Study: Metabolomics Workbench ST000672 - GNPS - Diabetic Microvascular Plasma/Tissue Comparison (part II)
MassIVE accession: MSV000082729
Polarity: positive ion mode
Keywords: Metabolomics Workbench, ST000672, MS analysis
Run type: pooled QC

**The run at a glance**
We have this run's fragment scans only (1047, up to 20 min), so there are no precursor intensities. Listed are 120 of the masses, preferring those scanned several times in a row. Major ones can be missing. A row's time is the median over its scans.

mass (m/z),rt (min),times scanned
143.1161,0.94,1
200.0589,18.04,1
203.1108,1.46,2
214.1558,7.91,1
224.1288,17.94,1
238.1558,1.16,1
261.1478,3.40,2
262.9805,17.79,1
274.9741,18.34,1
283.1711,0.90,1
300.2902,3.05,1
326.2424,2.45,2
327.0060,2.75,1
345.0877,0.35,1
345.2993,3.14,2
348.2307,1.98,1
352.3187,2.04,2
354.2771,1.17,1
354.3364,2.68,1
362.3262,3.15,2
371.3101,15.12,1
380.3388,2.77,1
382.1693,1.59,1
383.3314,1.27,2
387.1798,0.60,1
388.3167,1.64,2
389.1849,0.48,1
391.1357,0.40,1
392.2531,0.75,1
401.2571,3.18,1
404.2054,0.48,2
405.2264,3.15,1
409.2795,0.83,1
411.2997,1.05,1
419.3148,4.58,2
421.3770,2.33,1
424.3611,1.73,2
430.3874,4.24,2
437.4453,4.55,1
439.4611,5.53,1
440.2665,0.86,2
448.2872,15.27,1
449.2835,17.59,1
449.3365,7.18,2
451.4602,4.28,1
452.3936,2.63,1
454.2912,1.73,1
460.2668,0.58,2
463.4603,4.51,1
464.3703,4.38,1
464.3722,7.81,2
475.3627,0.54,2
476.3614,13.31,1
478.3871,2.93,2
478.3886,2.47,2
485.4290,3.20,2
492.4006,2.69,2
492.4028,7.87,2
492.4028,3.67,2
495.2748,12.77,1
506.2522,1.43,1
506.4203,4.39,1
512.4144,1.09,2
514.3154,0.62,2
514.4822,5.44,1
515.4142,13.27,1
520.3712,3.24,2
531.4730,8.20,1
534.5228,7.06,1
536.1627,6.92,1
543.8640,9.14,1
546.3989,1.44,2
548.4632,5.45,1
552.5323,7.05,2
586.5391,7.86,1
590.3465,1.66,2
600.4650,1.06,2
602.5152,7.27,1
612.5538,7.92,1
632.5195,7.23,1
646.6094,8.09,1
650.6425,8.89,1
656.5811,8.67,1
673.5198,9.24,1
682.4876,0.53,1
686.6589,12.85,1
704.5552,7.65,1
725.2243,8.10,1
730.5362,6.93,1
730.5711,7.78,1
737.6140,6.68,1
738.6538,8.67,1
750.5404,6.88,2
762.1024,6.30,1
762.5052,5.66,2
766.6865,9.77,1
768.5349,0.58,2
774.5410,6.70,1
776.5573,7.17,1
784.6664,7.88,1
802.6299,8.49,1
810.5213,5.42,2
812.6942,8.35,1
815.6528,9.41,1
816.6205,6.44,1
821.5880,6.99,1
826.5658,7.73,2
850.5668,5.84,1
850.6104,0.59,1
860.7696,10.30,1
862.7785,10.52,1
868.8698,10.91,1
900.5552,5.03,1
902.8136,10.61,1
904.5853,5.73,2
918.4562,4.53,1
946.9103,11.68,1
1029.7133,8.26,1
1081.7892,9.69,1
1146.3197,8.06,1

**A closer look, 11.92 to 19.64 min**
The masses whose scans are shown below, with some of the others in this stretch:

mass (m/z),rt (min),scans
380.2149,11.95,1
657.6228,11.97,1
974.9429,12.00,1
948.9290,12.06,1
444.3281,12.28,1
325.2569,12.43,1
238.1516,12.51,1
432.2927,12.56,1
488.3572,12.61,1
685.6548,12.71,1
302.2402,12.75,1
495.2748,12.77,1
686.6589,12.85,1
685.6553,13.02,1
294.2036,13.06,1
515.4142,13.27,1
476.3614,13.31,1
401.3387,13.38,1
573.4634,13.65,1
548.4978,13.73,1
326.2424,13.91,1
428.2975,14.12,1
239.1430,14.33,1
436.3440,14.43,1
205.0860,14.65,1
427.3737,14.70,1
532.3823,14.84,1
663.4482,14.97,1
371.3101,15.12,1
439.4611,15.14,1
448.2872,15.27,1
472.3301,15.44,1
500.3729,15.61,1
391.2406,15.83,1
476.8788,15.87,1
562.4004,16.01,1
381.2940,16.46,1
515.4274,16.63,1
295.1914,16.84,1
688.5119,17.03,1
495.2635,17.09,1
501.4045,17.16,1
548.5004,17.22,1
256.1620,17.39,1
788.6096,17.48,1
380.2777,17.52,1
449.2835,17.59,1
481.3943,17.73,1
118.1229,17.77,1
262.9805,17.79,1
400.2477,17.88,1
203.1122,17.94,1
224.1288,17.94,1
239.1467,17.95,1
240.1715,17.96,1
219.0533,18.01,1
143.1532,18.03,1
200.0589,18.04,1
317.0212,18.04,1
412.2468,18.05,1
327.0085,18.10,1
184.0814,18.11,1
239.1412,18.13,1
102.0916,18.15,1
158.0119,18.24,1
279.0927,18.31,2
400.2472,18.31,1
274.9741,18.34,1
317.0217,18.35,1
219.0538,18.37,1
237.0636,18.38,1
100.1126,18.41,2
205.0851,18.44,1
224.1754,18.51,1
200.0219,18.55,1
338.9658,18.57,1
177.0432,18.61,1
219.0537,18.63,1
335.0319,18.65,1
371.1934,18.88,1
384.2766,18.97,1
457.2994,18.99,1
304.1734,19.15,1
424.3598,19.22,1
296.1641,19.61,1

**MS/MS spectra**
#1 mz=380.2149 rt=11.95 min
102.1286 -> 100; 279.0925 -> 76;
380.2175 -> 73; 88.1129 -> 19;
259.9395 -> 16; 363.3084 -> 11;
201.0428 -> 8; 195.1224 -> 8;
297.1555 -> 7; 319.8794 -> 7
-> Low-mass fragments fit 102.1286 C6H16N+, 88.1129 C5H14N+. No confident formula. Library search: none.

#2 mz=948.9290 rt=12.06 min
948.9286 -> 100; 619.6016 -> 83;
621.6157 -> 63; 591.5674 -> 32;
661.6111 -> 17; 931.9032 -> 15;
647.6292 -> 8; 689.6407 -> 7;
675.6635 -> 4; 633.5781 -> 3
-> Fragment formulas: 621.6157 C41H81O3+, 619.6016 C41H79O3+, 591.5674 C39H75O3+. Best ion formula, uncertain: C61H122NO5+.

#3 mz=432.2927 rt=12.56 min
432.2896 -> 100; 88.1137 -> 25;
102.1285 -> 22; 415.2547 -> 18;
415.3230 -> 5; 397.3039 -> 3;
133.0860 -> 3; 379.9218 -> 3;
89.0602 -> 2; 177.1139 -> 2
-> Low-mass fragments fit 102.1285 C6H16N+, 89.0602 C4H9O2+. No confident formula. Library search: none.

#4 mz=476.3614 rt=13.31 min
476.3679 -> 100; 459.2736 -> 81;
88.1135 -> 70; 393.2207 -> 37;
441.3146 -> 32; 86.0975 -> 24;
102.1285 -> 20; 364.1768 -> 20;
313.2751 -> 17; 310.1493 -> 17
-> Low-mass fragments fit 102.1285 C6H16N+, 86.0975 C5H12N+. No confident formula. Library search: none.

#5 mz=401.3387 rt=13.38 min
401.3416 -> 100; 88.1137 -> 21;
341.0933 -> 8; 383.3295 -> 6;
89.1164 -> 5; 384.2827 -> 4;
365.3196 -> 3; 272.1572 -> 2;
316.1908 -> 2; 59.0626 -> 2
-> Mass differences fit H2O to 383.3295, 2 H2O to 365.3196. No confident formula. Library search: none.

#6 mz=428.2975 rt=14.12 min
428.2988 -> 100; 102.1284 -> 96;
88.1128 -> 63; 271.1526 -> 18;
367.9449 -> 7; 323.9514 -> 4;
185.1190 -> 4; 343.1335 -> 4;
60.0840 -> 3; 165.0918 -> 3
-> Low-mass fragments fit 102.1284 C6H16N+, 88.1128 C5H14N+. Formula candidates: C23H42NO6+, score 0.30. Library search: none.

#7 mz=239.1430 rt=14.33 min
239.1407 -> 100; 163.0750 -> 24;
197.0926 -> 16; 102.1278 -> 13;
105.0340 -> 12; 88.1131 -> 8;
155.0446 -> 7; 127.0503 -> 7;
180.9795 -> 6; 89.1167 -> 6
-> Low-mass fragments fit 102.1278 C6H16N+, 88.1131 C5H14N+. No confident formula. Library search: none.

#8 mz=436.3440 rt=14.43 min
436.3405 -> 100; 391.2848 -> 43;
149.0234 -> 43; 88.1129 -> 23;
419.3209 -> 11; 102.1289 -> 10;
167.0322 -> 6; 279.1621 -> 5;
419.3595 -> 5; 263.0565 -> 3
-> Mass differences fit NH3 to 419.3209. Best ion formula, uncertain: C26H46NO4+. Confidence 0.88. Likely class: Benzene and substituted derivatives. This scan alone may not settle the call.

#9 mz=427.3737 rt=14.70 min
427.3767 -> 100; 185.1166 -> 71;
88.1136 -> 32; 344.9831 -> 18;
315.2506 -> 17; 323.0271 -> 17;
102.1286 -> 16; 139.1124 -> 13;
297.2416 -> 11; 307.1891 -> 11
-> Low-mass fragments fit 139.1124 C9H15O+, 102.1286 C6H16N+. No confident formula. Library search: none.

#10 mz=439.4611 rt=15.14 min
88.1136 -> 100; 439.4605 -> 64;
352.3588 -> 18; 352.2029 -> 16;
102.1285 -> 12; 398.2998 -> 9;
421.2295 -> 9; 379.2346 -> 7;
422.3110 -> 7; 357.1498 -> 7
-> Best ion formula, uncertain: C28H59N2O+. This scan alone may not settle the call.

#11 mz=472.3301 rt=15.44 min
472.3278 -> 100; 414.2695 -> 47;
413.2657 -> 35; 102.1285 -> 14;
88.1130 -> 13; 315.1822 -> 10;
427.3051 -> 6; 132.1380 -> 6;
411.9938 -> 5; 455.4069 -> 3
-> Low-mass fragments fit 132.1380 C7H18NO+, 102.1285 C6H16N+, 88.1130 C5H14N+. No confident formula. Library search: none.

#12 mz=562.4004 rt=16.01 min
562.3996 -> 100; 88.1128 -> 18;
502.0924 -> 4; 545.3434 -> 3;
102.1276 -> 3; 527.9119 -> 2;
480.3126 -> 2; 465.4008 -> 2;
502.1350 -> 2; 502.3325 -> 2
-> Low-mass fragments fit 102.1276 C6H16N+, 88.1128 C5H14N+. No confident formula. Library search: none.

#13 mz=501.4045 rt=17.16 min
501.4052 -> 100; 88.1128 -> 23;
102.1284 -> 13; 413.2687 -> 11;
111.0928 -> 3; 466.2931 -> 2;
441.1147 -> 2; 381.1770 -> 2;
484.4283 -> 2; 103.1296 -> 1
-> Low-mass fragments fit 111.0928 C6H11N2+, 102.1284 C6H16N+, 88.1128 C5H14N+. No confident formula. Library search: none.

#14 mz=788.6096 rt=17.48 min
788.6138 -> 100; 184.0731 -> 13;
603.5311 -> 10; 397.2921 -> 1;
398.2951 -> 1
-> Assigned product ions: 603.5311 C39H71O4+, 397.2921 C23H41O5+, 184.0731 C5H15NO4P+. Likely formula C44H86NO8P ([M+H]+, ion C44H87NO8P+). Confidence 0.82.

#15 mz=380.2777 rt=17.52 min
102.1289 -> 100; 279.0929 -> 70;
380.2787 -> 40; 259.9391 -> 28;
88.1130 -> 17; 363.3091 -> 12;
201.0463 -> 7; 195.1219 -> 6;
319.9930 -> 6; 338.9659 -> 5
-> Low-mass fragments fit 102.1289 C6H16N+, 88.1130 C5H14N+. No confident formula. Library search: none.

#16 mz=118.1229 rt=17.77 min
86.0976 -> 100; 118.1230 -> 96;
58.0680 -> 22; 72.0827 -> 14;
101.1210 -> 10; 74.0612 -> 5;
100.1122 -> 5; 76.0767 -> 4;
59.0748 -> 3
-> Assigned ions: 100.1122 C6H14N+, 86.0976 C5H12N+, 76.0767 C3H10NO+, 74.0612 C3H8NO+. Ion formula C6H16NO+; adduct and structure open. Confidence 1.00.
Possible structures for C6H15NO [M+H]+ (probability): N,N-diethylethanamine oxide, CC[N+]([O-])(CC)CC (0.11); other (0.89)

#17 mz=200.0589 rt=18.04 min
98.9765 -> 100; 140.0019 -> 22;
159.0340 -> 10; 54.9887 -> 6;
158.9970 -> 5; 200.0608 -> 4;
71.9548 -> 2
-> Probably not a sample metabolite as such: calcium adduct ion, CaC7H14NO3+. Confidence 0.58.

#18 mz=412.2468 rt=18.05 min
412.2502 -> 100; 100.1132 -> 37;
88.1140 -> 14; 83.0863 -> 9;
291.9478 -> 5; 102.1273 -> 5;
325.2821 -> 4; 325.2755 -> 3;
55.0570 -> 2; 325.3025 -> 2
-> Low-mass fragments fit 102.1273 C6H16N+, 100.1132 C6H14N+, 83.0863 C6H11+. No confident formula. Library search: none.

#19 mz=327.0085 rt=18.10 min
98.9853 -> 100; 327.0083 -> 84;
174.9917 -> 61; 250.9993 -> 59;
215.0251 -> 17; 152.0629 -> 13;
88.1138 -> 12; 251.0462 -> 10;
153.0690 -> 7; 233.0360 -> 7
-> Likely formula C9H18Cl3O4P ([M+H]+, ion C9H19Cl3O4P+).

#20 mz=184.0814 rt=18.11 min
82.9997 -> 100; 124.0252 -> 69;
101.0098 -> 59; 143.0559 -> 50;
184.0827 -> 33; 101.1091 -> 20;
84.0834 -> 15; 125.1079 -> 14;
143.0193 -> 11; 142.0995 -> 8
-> No confident formula. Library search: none.

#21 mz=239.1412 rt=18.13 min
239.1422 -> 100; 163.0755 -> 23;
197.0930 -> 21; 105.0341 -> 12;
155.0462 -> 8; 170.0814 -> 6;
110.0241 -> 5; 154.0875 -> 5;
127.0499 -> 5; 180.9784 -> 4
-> Low-mass fragments fit 154.0875 C8H12NO2+, 110.0241 C5H4NO2+. No confident formula. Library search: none.

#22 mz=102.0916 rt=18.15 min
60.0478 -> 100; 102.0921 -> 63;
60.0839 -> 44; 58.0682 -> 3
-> Best ion formula, uncertain: C5H12NO+.

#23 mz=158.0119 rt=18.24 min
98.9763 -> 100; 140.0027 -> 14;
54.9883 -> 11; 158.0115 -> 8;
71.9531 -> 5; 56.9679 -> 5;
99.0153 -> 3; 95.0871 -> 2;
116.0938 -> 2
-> Likely inorganic or metal-containing ion. Confidence 0.80.

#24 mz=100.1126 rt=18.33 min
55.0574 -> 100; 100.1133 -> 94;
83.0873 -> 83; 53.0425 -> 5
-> Mass differences fit NH3 to 83.0873. Ion formula C6H14N+; adduct and structure open.

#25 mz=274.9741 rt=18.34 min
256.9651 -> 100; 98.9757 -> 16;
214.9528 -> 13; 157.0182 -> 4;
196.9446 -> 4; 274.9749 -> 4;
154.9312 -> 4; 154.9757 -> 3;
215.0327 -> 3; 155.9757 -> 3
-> Likely inorganic or metal-containing ion. Confidence 0.80.

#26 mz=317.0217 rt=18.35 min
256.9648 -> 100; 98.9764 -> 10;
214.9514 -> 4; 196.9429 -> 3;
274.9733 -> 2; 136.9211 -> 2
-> Likely inorganic or metal-containing ion. Confidence 0.80.

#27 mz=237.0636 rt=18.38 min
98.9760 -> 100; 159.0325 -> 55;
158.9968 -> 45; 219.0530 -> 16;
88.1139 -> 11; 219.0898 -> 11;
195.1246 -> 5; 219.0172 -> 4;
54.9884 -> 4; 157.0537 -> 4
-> Likely metal adduct ion. Confidence 0.56.

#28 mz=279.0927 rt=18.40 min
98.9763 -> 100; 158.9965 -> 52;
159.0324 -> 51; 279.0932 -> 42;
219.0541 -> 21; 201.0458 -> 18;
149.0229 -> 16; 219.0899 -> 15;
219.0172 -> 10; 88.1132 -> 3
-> Mass differences fit C6H6 to 201.0458. Ion formula C18H16OP+; adduct and structure open. Much of the strong signal is not assigned to this ion.

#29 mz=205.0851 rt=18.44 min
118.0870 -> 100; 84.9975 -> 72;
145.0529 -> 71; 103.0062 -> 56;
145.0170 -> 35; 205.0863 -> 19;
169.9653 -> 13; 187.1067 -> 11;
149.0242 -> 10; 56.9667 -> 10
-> Mass differences fit C4H8 to 149.0242. Best ion formula, uncertain: C12H13O3+. The call may need more than this one scan. Much of the strong signal is not assigned to this ion.

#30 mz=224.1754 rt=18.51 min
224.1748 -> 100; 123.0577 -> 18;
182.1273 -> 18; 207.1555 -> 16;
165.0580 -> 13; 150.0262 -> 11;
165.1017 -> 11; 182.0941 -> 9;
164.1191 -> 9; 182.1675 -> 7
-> Mass differences fit C3H9N to 165.1017. No confident formula. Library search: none.

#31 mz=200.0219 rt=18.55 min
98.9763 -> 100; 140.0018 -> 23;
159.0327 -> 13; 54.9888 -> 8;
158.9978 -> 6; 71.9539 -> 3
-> Probably not a sample metabolite as such: calcium adduct ion, CaC6H10NO4+. Confidence 0.80.

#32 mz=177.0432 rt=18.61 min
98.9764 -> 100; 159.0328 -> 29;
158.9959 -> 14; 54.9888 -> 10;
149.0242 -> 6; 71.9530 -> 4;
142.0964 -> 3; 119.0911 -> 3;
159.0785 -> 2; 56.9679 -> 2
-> Likely metal adduct ion. Confidence 0.84.

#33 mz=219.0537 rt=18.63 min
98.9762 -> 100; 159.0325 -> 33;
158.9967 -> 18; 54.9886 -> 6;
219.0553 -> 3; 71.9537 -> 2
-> Likely metal adduct ion. Confidence 0.60.

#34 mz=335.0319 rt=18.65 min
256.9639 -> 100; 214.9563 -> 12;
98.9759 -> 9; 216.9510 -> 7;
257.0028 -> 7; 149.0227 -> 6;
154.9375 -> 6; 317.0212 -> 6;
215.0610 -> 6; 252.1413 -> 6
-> Likely inorganic or metal-containing ion. Confidence 0.80.

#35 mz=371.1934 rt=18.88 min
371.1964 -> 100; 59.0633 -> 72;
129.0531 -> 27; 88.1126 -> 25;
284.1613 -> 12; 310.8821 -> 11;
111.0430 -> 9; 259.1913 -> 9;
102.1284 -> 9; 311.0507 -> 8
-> Low-mass fragments fit 102.1284 C6H16N+, 88.1126 C5H14N+. No confident formula. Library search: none.

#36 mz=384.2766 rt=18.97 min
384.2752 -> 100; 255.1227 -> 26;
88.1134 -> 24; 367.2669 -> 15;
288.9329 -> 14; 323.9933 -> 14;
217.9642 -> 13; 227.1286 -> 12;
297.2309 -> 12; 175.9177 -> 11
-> No confident formula. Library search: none.

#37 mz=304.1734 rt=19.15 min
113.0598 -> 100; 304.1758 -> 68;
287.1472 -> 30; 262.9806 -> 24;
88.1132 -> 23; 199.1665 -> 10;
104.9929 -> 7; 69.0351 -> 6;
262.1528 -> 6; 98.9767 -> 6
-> Fragments: 287.1472 C14H23O6+, 113.0598 C6H9O2+. Ion formula C14H26NO6+; adduct and structure open. Confidence 0.91.

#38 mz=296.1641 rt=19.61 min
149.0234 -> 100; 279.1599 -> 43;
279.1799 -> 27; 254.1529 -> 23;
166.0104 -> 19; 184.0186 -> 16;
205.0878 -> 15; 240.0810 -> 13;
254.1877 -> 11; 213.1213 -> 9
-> No confident formula. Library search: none.

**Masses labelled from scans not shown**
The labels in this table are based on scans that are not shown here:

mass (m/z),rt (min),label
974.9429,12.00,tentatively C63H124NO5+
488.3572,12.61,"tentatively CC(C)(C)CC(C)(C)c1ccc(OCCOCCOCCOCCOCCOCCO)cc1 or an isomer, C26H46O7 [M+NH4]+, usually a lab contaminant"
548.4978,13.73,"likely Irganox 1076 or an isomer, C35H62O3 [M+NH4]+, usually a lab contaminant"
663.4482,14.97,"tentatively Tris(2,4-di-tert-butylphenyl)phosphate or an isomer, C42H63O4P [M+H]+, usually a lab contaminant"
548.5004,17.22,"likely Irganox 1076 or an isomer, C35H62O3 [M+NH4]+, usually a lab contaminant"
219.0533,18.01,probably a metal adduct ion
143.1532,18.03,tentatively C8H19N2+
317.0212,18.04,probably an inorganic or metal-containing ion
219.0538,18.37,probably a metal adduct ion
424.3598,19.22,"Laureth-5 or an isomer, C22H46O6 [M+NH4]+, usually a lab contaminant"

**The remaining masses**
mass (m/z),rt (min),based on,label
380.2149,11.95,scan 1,unknown
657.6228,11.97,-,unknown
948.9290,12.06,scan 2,tentatively C61H122NO5+
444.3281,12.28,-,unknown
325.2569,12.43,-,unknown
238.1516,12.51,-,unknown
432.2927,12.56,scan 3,unknown
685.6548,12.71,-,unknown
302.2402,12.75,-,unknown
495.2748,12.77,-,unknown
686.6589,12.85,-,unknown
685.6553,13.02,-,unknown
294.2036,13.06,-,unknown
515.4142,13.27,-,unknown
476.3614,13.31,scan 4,unknown
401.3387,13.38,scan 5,unknown
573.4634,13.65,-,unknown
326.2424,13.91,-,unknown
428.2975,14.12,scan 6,unknown
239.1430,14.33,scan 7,unknown
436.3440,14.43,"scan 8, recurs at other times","tentatively C26H46NO4+ (perhaps background, or a peak's tail)"
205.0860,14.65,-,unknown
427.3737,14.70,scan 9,unknown
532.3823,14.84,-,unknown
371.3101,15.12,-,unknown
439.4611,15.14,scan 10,tentatively C28H59N2O+
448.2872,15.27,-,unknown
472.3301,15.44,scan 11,unknown
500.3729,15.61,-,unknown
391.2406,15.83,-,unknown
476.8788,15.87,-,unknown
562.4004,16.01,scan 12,unknown
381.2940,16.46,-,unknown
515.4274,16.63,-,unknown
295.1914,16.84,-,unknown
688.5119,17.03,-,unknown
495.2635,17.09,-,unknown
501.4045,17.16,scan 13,unknown
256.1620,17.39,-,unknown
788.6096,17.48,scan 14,probably C44H86NO8P [M+H]+
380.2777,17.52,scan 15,unknown
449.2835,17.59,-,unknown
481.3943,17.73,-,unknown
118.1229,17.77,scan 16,C6H16NO+
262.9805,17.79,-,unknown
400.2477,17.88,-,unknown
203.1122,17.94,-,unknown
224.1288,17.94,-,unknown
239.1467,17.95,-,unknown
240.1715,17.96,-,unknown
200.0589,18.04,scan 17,probably a calcium adduct ion
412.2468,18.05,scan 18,unknown
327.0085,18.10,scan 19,probably C9H18Cl3O4P [M+H]+
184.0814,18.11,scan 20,unknown
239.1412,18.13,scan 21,unknown
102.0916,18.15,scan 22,tentatively C5H12NO+
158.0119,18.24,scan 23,probably an inorganic or metal-containing ion
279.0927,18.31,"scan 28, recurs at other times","probably C18H16OP+ (the spectrum may be mixed) (perhaps background, or a peak's tail)"
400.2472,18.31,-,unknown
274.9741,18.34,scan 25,probably an inorganic or metal-containing ion
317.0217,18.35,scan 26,probably an inorganic or metal-containing ion
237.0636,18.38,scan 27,probably a metal adduct ion
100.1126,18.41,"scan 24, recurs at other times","probably C6H14N+ (perhaps background, or a peak's tail)"
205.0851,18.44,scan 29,tentatively C12H13O3+ (the spectrum may be mixed)
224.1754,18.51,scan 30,unknown
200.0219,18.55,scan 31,probably a calcium adduct ion
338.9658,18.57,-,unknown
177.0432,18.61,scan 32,probably a metal adduct ion
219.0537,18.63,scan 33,probably a metal adduct ion
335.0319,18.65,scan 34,probably an inorganic or metal-containing ion
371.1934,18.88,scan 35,unknown
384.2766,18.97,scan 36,unknown
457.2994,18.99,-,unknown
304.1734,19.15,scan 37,C14H26NO6+
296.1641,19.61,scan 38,unknown